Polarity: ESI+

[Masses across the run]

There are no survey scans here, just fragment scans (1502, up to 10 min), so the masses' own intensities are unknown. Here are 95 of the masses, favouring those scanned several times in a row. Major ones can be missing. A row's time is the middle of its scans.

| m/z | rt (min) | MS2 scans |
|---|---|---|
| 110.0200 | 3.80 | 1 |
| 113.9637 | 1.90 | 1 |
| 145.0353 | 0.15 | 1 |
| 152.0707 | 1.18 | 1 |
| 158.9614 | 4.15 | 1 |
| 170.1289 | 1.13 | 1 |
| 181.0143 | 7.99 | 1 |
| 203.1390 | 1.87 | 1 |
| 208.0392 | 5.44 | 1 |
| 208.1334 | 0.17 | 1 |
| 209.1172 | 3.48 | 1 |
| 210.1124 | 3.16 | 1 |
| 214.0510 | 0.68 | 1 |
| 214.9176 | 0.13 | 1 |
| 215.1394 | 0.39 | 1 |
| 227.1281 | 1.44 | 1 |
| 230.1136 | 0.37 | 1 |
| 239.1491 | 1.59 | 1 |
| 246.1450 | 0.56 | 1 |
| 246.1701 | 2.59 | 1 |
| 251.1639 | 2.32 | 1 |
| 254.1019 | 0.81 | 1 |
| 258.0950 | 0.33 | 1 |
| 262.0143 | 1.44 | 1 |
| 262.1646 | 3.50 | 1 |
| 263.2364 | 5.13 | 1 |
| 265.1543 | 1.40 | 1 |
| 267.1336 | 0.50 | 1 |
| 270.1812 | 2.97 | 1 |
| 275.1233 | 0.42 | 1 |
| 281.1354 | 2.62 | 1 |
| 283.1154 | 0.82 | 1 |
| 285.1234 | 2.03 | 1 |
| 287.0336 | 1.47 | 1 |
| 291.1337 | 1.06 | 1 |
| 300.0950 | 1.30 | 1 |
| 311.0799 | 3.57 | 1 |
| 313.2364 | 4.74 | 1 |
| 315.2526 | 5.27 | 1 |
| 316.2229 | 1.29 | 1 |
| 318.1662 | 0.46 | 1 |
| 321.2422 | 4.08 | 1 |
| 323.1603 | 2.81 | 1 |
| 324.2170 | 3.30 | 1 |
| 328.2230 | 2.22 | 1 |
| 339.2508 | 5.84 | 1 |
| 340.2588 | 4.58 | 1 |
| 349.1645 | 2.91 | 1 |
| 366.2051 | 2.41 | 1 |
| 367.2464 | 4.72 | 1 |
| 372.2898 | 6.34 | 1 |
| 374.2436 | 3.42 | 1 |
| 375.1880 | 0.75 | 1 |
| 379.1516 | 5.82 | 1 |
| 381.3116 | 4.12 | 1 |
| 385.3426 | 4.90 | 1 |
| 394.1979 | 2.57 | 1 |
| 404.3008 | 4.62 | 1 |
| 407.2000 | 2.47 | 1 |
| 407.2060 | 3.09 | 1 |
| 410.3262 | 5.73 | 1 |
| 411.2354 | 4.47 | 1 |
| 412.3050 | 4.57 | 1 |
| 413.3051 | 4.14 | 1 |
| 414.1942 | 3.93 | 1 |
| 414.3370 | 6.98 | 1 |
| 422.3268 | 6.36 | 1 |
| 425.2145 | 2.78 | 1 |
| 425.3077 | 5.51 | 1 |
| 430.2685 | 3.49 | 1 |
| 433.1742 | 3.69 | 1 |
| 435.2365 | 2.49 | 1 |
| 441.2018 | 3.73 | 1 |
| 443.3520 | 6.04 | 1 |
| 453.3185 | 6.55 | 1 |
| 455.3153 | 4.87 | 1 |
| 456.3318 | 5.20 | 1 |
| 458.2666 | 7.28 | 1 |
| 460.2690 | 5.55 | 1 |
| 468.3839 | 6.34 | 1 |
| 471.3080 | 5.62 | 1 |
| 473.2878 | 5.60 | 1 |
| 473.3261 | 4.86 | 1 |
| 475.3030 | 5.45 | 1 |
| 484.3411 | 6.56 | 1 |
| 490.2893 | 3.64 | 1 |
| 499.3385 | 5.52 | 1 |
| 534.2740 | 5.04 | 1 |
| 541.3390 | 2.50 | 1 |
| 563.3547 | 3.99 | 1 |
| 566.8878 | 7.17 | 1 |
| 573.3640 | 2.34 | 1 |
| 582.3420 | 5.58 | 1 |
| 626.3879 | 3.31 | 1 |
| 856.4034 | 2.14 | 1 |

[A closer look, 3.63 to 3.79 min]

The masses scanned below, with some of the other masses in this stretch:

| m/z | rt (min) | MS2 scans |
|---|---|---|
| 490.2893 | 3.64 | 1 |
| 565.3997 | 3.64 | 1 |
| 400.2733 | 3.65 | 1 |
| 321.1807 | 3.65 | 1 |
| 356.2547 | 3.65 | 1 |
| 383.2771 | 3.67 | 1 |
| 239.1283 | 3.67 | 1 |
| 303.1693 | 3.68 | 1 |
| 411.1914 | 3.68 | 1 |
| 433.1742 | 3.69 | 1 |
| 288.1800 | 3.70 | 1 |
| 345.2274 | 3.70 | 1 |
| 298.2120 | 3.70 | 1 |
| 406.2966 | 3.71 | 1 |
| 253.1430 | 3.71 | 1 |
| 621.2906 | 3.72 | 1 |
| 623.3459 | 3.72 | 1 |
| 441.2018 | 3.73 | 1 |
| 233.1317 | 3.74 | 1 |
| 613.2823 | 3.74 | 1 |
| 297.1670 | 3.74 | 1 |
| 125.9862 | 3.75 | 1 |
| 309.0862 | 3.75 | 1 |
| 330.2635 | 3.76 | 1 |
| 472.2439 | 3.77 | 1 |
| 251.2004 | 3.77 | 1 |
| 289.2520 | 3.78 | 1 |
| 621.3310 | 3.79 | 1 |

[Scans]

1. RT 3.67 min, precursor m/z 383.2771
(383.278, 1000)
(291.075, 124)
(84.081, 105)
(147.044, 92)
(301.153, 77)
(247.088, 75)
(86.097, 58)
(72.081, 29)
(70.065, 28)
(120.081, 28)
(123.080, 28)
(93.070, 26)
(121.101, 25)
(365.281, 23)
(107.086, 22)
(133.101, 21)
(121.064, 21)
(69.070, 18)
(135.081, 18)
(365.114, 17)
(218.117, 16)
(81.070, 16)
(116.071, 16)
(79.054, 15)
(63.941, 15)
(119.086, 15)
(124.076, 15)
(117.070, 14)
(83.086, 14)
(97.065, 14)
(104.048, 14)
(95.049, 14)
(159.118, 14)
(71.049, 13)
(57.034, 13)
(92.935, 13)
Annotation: Small ions: 135.081 C9H11O+, 133.101 C10H13+, 121.101 C9H13+, 120.081 C8H10N+, 119.086 C9H11+, 117.070 C9H9+, 116.071 C5H10NO2+, 107.086 C8H11+, 97.065 C6H9O+, 93.070 C7H9+, 86.097 C5H12N+, 84.081 C5H10N+, 83.086 C6H11+, 81.070 C6H9+, 79.054 C6H7+, 72.081 C4H10N+, 71.049 C4H7O+, 70.065 C4H8N+, 69.070 C5H9+, 57.034 C3H5O+. Commonly read as 120.081 (phenylalanine immonium), 86.097 (leucine or isoleucine immonium), 84.081 (lysine or pipecolate immonium), though other structures fit. No formula scored well. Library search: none.

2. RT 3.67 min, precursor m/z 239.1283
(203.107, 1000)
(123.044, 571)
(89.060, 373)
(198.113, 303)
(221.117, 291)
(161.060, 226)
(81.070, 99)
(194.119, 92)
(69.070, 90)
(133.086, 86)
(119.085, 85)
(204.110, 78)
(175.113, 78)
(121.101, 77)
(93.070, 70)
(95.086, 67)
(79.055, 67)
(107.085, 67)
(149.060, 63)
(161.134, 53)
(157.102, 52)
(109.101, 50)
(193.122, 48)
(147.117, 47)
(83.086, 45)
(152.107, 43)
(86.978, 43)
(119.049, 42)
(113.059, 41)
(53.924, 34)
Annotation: The ion is C13H19O4+.
Fragment ions:
221.117: C13H17O3+
203.107: C13H15O2+
193.122: C12H17O2+
175.113: C12H15O+
161.060: C10H9O2+
157.102: C12H13+
149.060: C9H9O2+
147.117: C11H15+
133.086: C6H13O3+
123.044: C7H7O2+
121.101: C9H13+
119.085: C9H11+
119.049: C8H7O+
113.059: C6H9O2+
109.101: C8H13+
107.085: C8H11+
95.086: C7H11+
93.070: C7H9+
89.060: C4H9O2+
83.086: C6H11+
81.070: C6H9+
79.055: C6H7+
69.070: C5H9+

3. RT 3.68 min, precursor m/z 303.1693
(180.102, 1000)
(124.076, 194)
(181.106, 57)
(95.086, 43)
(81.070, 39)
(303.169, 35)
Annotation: Tentative composition C17H23N2O3+.
Fragment ions:
303.169: C17H23N2O3+ (precursor)
180.102: C10H14NO2+
124.076: C7H10NO+
95.086: C7H11+

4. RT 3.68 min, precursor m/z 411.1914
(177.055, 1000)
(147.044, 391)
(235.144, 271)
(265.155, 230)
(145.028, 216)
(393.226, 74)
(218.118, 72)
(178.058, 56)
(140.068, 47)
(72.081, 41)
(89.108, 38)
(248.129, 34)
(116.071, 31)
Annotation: [M+H]+ of C23H26N2O5, probably COc1cc(C=CC(=O)NCCCCNC(=O)C=Cc2ccc(O)cc2)ccc1O.
Fragment ions:
265.155: C14H21N2O3+
235.144: C13H19N2O2+ (piece *NCCCCNC(=O)C=Cc1ccc(O)cc1)
218.118: C13H16NO2+ (piece *CCCCNC(=O)C=Cc1ccc(O)cc1)
177.055: C10H9O3+ feruloyl acylium
147.044: C9H7O2+ coumaroyl acylium
145.028: C9H5O2+
72.081: C4H10N+
Chance of each structure for C23H26N2O5 [M+H]+:
COc1cc(C=CC(=O)NCCCCNC(=O)C=Cc2ccc(O)cc2)ccc1O (0.71)
Coumaroyl feruloylputrescine, COc1cc(C=CC(=O)N(CCCCN)C(=O)C=Cc2ccc(O)cc2)ccc1O (0.04)
none of these (0.25)

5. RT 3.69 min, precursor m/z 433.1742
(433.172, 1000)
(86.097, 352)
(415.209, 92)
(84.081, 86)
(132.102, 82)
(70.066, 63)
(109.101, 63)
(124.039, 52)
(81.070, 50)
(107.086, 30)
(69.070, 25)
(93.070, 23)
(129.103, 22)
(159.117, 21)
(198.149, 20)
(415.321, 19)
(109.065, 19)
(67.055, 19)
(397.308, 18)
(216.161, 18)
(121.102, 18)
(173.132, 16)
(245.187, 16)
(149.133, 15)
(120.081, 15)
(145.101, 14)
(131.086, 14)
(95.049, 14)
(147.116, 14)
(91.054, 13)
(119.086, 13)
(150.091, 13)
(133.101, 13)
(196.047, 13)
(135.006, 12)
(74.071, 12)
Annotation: Comes out with scan 4, and the two masses fit one molecule, C23H26N2O5, as [M+H]+ there and [M+Na]+ here. [M+Na]+ of C23H26N2O5; best candidate, uncertain: COc1cc(C=CC(=O)NCCCCNC(=O)C=Cc2ccc(O)cc2)ccc1O. This ion alone may not settle the call.
Fragment ions:
433.172: C23H26N2NaO5+ (precursor)
198.149: C11H20NO2+
173.132: C13H17+
159.117: C12H15+
149.133: C11H17+
132.102: C6H14NO2+
129.103: C6H13N2O+
124.039: C6H6NO2+
121.102: C9H13+
120.081: C8H10N+
109.101: C8H13+
109.065: C7H9O+
107.086: C8H11+
93.070: C7H9+
86.097: C5H12N+
84.081: C5H10N+
81.070: C6H9+
70.066: C4H8N+
69.070: C5H9+
67.055: C5H7+

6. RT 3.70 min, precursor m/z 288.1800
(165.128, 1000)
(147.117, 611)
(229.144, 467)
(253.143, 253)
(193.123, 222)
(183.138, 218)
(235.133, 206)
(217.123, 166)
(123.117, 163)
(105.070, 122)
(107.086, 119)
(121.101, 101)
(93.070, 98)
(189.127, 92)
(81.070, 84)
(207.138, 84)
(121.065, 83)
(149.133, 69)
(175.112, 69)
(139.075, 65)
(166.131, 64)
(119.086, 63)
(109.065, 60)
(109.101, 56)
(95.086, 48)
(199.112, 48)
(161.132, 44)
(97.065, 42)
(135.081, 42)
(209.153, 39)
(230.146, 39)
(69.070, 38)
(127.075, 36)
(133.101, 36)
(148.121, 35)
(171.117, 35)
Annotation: Likely formula C14H22O5 ([M+NH4]+, ion C14H26NO5+).
Fragment ions:
253.143: C14H21O4+
235.133: C14H19O3+
229.144: C12H21O4+
217.123: C14H17O2+
207.138: C13H19O2+
199.112: C14H15O+
193.123: C12H17O2+
189.127: C13H17O+
183.138: C11H19O2+
175.112: C12H15O+
165.128: C11H17O+
161.132: C12H17+
149.133: C11H17+
147.117: C11H15+
139.075: C8H11O2+
135.081: C9H11O+
123.117: C9H15+
121.101: C9H13+
121.065: C8H9O+
119.086: C9H11+
109.101: C8H13+
109.065: C7H9O+
107.086: C8H11+
105.070: C8H9+
97.065: C6H9O+
95.086: C7H11+
93.070: C7H9+
81.070: C6H9+

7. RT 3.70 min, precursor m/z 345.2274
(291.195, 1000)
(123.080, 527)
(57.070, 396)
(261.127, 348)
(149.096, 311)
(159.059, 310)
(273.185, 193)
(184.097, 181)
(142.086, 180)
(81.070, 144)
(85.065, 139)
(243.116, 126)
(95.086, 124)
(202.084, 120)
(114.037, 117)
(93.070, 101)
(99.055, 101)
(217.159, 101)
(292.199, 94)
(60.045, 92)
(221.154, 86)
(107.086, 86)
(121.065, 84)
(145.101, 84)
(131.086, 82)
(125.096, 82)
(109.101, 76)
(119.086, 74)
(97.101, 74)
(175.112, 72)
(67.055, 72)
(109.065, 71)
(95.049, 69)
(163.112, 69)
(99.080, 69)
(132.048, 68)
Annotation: [M+H]+ of C18H32O6; a weak lead is delta14-9-PhytoF, CCC(O)C=CC(O)C1CC(O)C(CCCCCCCC(=O)O)O1 or something close to it.
Fragment ions:
291.195: C18H27O3+
273.185: C18H25O2+
217.159: C15H21O+
175.112: C12H15O+
163.112: C11H15O+
149.096: C10H13O+
145.101: C11H13+
131.086: C10H11+
125.096: C8H13O+
123.080: C8H11O+
121.065: C8H9O+
119.086: C9H11+
109.101: C8H13+
109.065: C7H9O+
107.086: C8H11+
99.080: C6H11O+
97.101: C7H13+
95.086: C7H11+
95.049: C6H7O+
93.070: C7H9+
85.065: C5H9O+
81.070: C6H9+
67.055: C5H7+
57.070: C4H9+
Chance of each structure for C18H32O6 [M+H]+:
delta14-9-PhytoF, CCC(O)C=CC(O)C1CC(O)C(CCCCCCCC(=O)O)O1 (0.07)
FA 18:2+4O, CCC(O)C1CC(O)C(C=CC(O)CCCCCCCC(=O)O)O1 (0.06)
delta14-10-PhytoF, CCC(O)C=CC1OC(C(O)CCCCCCCC(=O)O)CC1O (0.05)
none of these (0.82)

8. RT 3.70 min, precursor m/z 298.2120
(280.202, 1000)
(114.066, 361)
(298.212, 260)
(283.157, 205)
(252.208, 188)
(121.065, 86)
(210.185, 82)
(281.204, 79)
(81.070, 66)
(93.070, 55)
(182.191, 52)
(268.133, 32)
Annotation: Best formula C15H27N3O3 as [M+H]+; not identified further.
Fragment ions:
298.212: C15H28N3O3+ (precursor)
280.202: C15H26N3O2+
252.208: C14H26N3O+
210.185: C13H24NO+
182.191: C12H24N+
121.065: C8H9O+
114.066: C4H8N3O+
93.070: C7H9+
81.070: C6H9+

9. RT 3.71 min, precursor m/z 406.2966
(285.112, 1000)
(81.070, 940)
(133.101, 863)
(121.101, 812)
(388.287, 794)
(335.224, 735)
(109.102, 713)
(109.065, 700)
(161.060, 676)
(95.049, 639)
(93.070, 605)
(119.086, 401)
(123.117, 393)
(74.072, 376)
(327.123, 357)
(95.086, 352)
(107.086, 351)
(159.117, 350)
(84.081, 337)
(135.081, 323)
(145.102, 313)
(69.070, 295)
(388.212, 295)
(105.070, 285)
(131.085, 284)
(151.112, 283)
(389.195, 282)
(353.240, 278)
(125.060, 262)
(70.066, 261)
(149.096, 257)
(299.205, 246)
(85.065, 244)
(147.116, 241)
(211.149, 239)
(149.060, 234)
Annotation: Neutral losses: H2O to 388.287. Small ions: 159.117 C12H15+, 151.112 C10H15O+, 147.116 C11H15+, 145.102 C11H13+, 135.081 C9H11O+, 133.101 C10H13+, 131.085 C10H11+, 125.060 C7H9O2+, 123.117 C9H15+, 121.101 C9H13+, 119.086 C9H11+, 109.102 C8H13+, 107.086 C8H11+, 105.070 C8H9+, 95.086 C7H11+, 95.049 C6H7O+, 93.070 C7H9+, 85.065 C5H9O+, 84.081 C5H10N+, 81.070 C6H9+, 74.072 C2H8N3+, 70.066 C4H8N+, 69.070 C5H9+. Commonly read as 84.081 (lysine or pipecolate immonium), 70.066 (proline immonium), though other structures fit. No formula scored well. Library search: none.

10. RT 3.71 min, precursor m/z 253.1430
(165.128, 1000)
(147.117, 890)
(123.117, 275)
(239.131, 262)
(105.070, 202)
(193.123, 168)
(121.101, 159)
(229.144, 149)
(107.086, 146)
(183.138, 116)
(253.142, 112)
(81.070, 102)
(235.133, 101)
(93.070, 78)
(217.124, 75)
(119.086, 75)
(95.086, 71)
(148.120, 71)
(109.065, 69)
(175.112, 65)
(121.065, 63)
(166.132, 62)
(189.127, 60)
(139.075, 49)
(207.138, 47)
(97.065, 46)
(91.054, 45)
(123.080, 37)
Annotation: Comes out with scan 6, and the two masses fit one molecule, C14H22O5, as [M+NH4]+ there and [M+H-H2O]+ here. So this ion is probably C14H21O4+.
Fragment ions:
253.142: C14H21O4+ (precursor)
235.133: C14H19O3+
217.124: C14H17O2+
207.138: C13H19O2+
193.123: C12H17O2+
189.127: C13H17O+
183.138: C11H19O2+
175.112: C12H15O+
165.128: C11H17O+
147.117: C11H15+
139.075: C8H11O2+
123.117: C9H15+
121.101: C9H13+
121.065: C8H9O+
119.086: C9H11+
109.065: C7H9O+
107.086: C8H11+
105.070: C8H9+
97.065: C6H9O+
95.086: C7H11+
93.070: C7H9+
91.054: C7H7+
81.070: C6H9+

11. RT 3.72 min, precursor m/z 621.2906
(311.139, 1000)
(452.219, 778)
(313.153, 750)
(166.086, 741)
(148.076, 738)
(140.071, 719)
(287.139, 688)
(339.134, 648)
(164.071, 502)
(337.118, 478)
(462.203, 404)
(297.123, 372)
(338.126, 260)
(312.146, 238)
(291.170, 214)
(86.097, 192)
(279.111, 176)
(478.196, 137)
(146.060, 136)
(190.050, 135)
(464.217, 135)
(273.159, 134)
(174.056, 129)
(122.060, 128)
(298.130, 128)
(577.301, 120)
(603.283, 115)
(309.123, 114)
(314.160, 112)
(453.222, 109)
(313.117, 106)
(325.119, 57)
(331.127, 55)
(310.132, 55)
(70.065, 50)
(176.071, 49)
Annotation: Likely formula C33H40N4O8 ([M+H]+, ion C33H41N4O8+).
Fragment ions:
603.283: C33H39N4O7+
577.301: C32H41N4O6+
478.196: C26H28N3O6+
464.217: C26H30N3O5+
462.203: C26H28N3O5+
452.219: C25H30N3O5+
339.134: C19H19N2O4+
338.126: C19H18N2O4+•
337.118: C19H17N2O4+
325.119: C18H17N2O4+
313.153: C18H21N2O3+
313.117: C17H17N2O4+
312.146: C15H22NO6+
311.139: C18H19N2O3+
309.123: C18H17N2O3+
298.130: C14H20NO6+
297.123: C17H17N2O3+
291.170: C16H23N2O3+
287.139: C16H19N2O3+
279.111: C14H17NO5+•
273.159: C16H21N2O2+
190.050: C10H8NO3+
176.071: C10H10NO2+
174.056: C10H8NO2+
166.086: C9H12NO2+
164.071: C9H10NO2+
148.076: C9H10NO+
146.060: C9H8NO+
140.071: C7H10NO2+
122.060: C7H8NO+
86.097: C5H12N+
70.065: C4H8N+

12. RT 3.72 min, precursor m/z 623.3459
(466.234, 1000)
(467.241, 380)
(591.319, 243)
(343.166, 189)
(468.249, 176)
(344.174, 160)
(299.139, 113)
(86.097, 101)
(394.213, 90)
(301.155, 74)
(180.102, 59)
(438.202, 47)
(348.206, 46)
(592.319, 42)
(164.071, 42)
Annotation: Tentative composition C34H47N4O7+.
Fragment ions:
591.319: C33H43N4O6+
468.249: C26H34N3O5+
466.234: C26H32N3O5+
438.202: C24H28N3O5+
394.213: C23H28N3O3+
348.206: C22H26N3O+
344.174: C19H24N2O4+•
343.166: C19H23N2O4+
301.155: C17H21N2O3+
299.139: C17H19N2O3+
180.102: C10H14NO2+
164.071: C9H10NO2+
86.097: C5H12N+

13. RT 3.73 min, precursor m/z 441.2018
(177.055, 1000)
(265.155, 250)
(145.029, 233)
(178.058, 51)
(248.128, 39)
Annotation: [M+H]+ of Diferuloyl putrescine (C24H28N2O6); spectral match. COc1cc(C=CC(=O)NCCCCNC(=O)C=Cc2ccc(O)c(OC)c2)ccc1O.
Fragment ions:
265.155: C14H21N2O3+ (piece *NCCCCNC(=O)C=Cc1ccc(O)c(OC)c1)
248.128: C14H18NO3+ (piece *CCCCNC(=O)C=Cc1ccc(O)c(OC)c1)
177.055: C10H9O3+ feruloyl acylium
145.029: C9H5O2+

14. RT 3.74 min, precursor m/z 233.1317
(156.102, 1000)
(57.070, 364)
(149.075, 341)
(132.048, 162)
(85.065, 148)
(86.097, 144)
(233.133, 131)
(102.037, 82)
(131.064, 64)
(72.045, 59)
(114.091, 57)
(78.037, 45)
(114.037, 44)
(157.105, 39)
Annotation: Likely formula C10H20N2O2S ([M+H]+, ion C10H21N2O2S+).
Fragment ions:
233.133: C10H21N2O2S+ (precursor)
156.102: C8H14NO2+
149.075: C5H13N2OS+
132.048: C5H10NOS+
131.064: C5H11N2S+
114.091: C6H12NO+
114.037: C5H8NS+
102.037: C4H8NS+
86.097: C5H12N+
85.065: C5H9O+
78.037: C2H8NS+
72.045: C3H6NO+
57.070: C4H9+
Chance of each structure for C10H20N2O2S [M+H]+:
CCC(C)C(=O)NCCC(=O)NCCS (in silico) (0.15)
none of these (0.85)

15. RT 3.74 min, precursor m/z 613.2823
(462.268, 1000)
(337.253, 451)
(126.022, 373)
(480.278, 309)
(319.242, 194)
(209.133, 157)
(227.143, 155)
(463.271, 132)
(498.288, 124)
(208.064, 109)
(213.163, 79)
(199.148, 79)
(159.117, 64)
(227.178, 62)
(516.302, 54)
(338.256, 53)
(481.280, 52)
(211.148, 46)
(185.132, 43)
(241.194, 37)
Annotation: [M+NH4]+ of C26H45NO10S2; a weak lead is 3-Sulfocholyltaurine, CC(CCC(=O)NCCS(=O)(=O)O)C1CCC2C3C(O)CC4CC(OS(=O)(=O)O)CCC4(C)C3CC(O)C12C or something close to it.
Fragment ions:
516.302: C26H46NO7S+
480.278: C22H42NO10+
462.268: C22H40NO9+
227.143: C16H19O+
213.163: C16H21+
211.148: C16H19+
208.064: C7H14NO4S+
199.148: C15H19+
185.132: C14H17+
159.117: C12H15+
126.022: C2H8NO3S+
Chance of each structure for C26H45NO10S2 [M+NH4]+:
3-Sulfocholyltaurine, CC(CCC(=O)NCCS(=O)(=O)O)C1CCC2C3C(O)CC4CC(OS(=O)(=O)O)CCC4(C)C3CC(O)C12C (0.28)
CC(CCC(=O)NCCS(=O)(=O)O)C1CCC2C3C(OS(=O)(=O)O)CC4CC(O)CCC4(C)C3CC(O)C12C (0.14)
CC(CCC(=O)NCCS(=O)(=O)O)C1CCC2C3C(O)CC4CC(O)CCC4(C)C3CC(OS(=O)(=O)O)C12C (in silico) (0.03)
none of these (0.55)

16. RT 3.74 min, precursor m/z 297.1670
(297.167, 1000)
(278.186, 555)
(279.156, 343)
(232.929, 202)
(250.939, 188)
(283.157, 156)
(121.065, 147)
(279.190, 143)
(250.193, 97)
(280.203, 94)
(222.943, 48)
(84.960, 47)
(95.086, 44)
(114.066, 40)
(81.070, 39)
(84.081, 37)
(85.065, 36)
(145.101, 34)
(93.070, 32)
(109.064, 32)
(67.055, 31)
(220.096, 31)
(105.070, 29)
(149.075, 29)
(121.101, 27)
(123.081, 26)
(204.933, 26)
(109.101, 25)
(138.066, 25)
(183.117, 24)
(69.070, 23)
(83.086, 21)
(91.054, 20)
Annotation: Tentative composition C14H26NaO5+. This scan alone may not settle the call.

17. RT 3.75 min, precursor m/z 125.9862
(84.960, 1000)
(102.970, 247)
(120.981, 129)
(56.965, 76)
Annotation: Likely calcium adduct ion: CaC3H4NO2+.

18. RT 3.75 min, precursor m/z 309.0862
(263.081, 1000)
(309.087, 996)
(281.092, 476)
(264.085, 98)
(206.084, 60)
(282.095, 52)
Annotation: [M+H]+ of C17H12N2O4, probably Flazin, O=C(O)c1cc2c([nH]c3ccccc32)c(-c2ccc(CO)o2)n1.
Fragment ions:
309.087: C17H13N2O4+ (precursor)
281.092: C16H13N2O3+
263.081: C16H11N2O2+
Chance of each structure for C17H12N2O4 [M+H]+:
Flazin, O=C(O)c1cc2c([nH]c3ccccc32)c(-c2ccc(CO)o2)n1 (0.76)
none of these (0.24)

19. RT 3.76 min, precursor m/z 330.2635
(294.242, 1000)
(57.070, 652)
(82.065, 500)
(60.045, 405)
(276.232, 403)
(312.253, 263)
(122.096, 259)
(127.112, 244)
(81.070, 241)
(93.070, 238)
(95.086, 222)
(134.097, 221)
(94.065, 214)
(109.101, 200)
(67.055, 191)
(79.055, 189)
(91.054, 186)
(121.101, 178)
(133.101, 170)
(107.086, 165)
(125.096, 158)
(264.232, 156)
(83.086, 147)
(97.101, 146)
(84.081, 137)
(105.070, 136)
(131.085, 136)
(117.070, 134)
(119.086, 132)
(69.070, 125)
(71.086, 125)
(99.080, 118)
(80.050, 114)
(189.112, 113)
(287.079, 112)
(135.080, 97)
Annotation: Likely formula C18H35NO4 ([M+H]+, ion C18H36NO4+).
Fragment ions:
312.253: C18H34NO3+
294.242: C18H32NO2+
276.232: C18H30NO+
264.232: C17H30NO+
189.112: C9H17O4+
135.080: C9H11O+
134.097: C9H12N+
133.101: C10H13+
131.085: C10H11+
127.112: C8H15O+
125.096: C8H13O+
122.096: C8H12N+
121.101: C9H13+
119.086: C9H11+
117.070: C9H9+
109.101: C8H13+
107.086: C8H11+
105.070: C8H9+
99.080: C6H11O+
97.101: C7H13+
95.086: C7H11+
94.065: C6H8N+
93.070: C7H9+
91.054: C7H7+
84.081: C5H10N+
83.086: C6H11+
82.065: C5H8N+
81.070: C6H9+
80.050: C5H6N+
79.055: C6H7+
71.086: C5H11+
69.070: C5H9+
67.055: C5H7+
60.045: C2H6NO+
57.070: C4H9+

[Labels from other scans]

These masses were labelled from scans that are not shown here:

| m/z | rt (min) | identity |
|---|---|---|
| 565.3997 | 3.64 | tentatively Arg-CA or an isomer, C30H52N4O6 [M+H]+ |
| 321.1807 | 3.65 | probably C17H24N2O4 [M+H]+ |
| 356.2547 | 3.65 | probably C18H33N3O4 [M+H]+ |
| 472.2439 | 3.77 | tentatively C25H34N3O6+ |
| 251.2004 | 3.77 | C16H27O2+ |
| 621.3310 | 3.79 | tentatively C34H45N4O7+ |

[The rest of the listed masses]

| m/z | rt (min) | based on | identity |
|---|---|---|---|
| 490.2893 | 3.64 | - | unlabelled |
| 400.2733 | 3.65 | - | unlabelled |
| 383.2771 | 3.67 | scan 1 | unlabelled |
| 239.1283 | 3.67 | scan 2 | C13H19O4+ |
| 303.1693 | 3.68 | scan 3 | tentatively C17H23N2O3+ |
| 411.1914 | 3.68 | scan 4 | likely COc1cc(C=CC(=O)NCCCCNC(=O)C=Cc2ccc(O)cc2)ccc1O, C23H26N2O5 [M+H]+ |
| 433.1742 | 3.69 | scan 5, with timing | probably [M+Na]+ of the molecule that gives 411.1914 (C23H26N2O5) |
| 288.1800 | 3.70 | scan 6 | probably C14H22O5 [M+NH4]+ |
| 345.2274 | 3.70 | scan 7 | tentatively delta14-9-PhytoF or an isomer, C18H32O6 [M+H]+ |
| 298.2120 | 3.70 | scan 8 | probably C15H27N3O3 [M+H]+ |
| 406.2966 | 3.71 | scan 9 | unlabelled |
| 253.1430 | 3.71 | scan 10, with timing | probably [M+H-H2O]+ of the molecule that gives 288.1800 (C14H22O5) |
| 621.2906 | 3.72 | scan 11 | probably C33H40N4O8 [M+H]+ |
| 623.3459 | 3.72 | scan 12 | tentatively C34H47N4O7+ |
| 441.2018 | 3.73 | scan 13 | putatively Diferuloyl putrescine, C24H28N2O6 [M+H]+ |
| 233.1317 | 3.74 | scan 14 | probably C10H20N2O2S [M+H]+ |
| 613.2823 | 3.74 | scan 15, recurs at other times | tentatively 3-Sulfocholyltaurine or an isomer, C26H45NO10S2 [M+NH4]+ (perhaps background, or a peak's tail) |
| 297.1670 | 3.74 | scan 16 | tentatively C14H26NaO5+ |
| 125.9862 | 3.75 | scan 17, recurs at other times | probably a calcium adduct ion (perhaps background, or a peak's tail) |
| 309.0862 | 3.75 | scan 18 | likely Flazin, C17H12N2O4 [M+H]+ |
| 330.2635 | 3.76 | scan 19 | probably C18H35NO4 [M+H]+ |
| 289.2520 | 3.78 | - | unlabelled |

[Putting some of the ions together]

- At 3.68 min, 2 masses probably come from one molecule, likely COc1cc(C=CC(=O)NCCCCNC(=O)C=Cc2ccc(O)cc2)ccc1O (C23H26N2O5): 411.1914 [M+H]+ and 433.1742 [M+Na]+.
- At 3.70 min, 2 masses probably come from one molecule, C14H22O5: 288.1800 [M+NH4]+ and 253.1430 [M+H-H2O]+.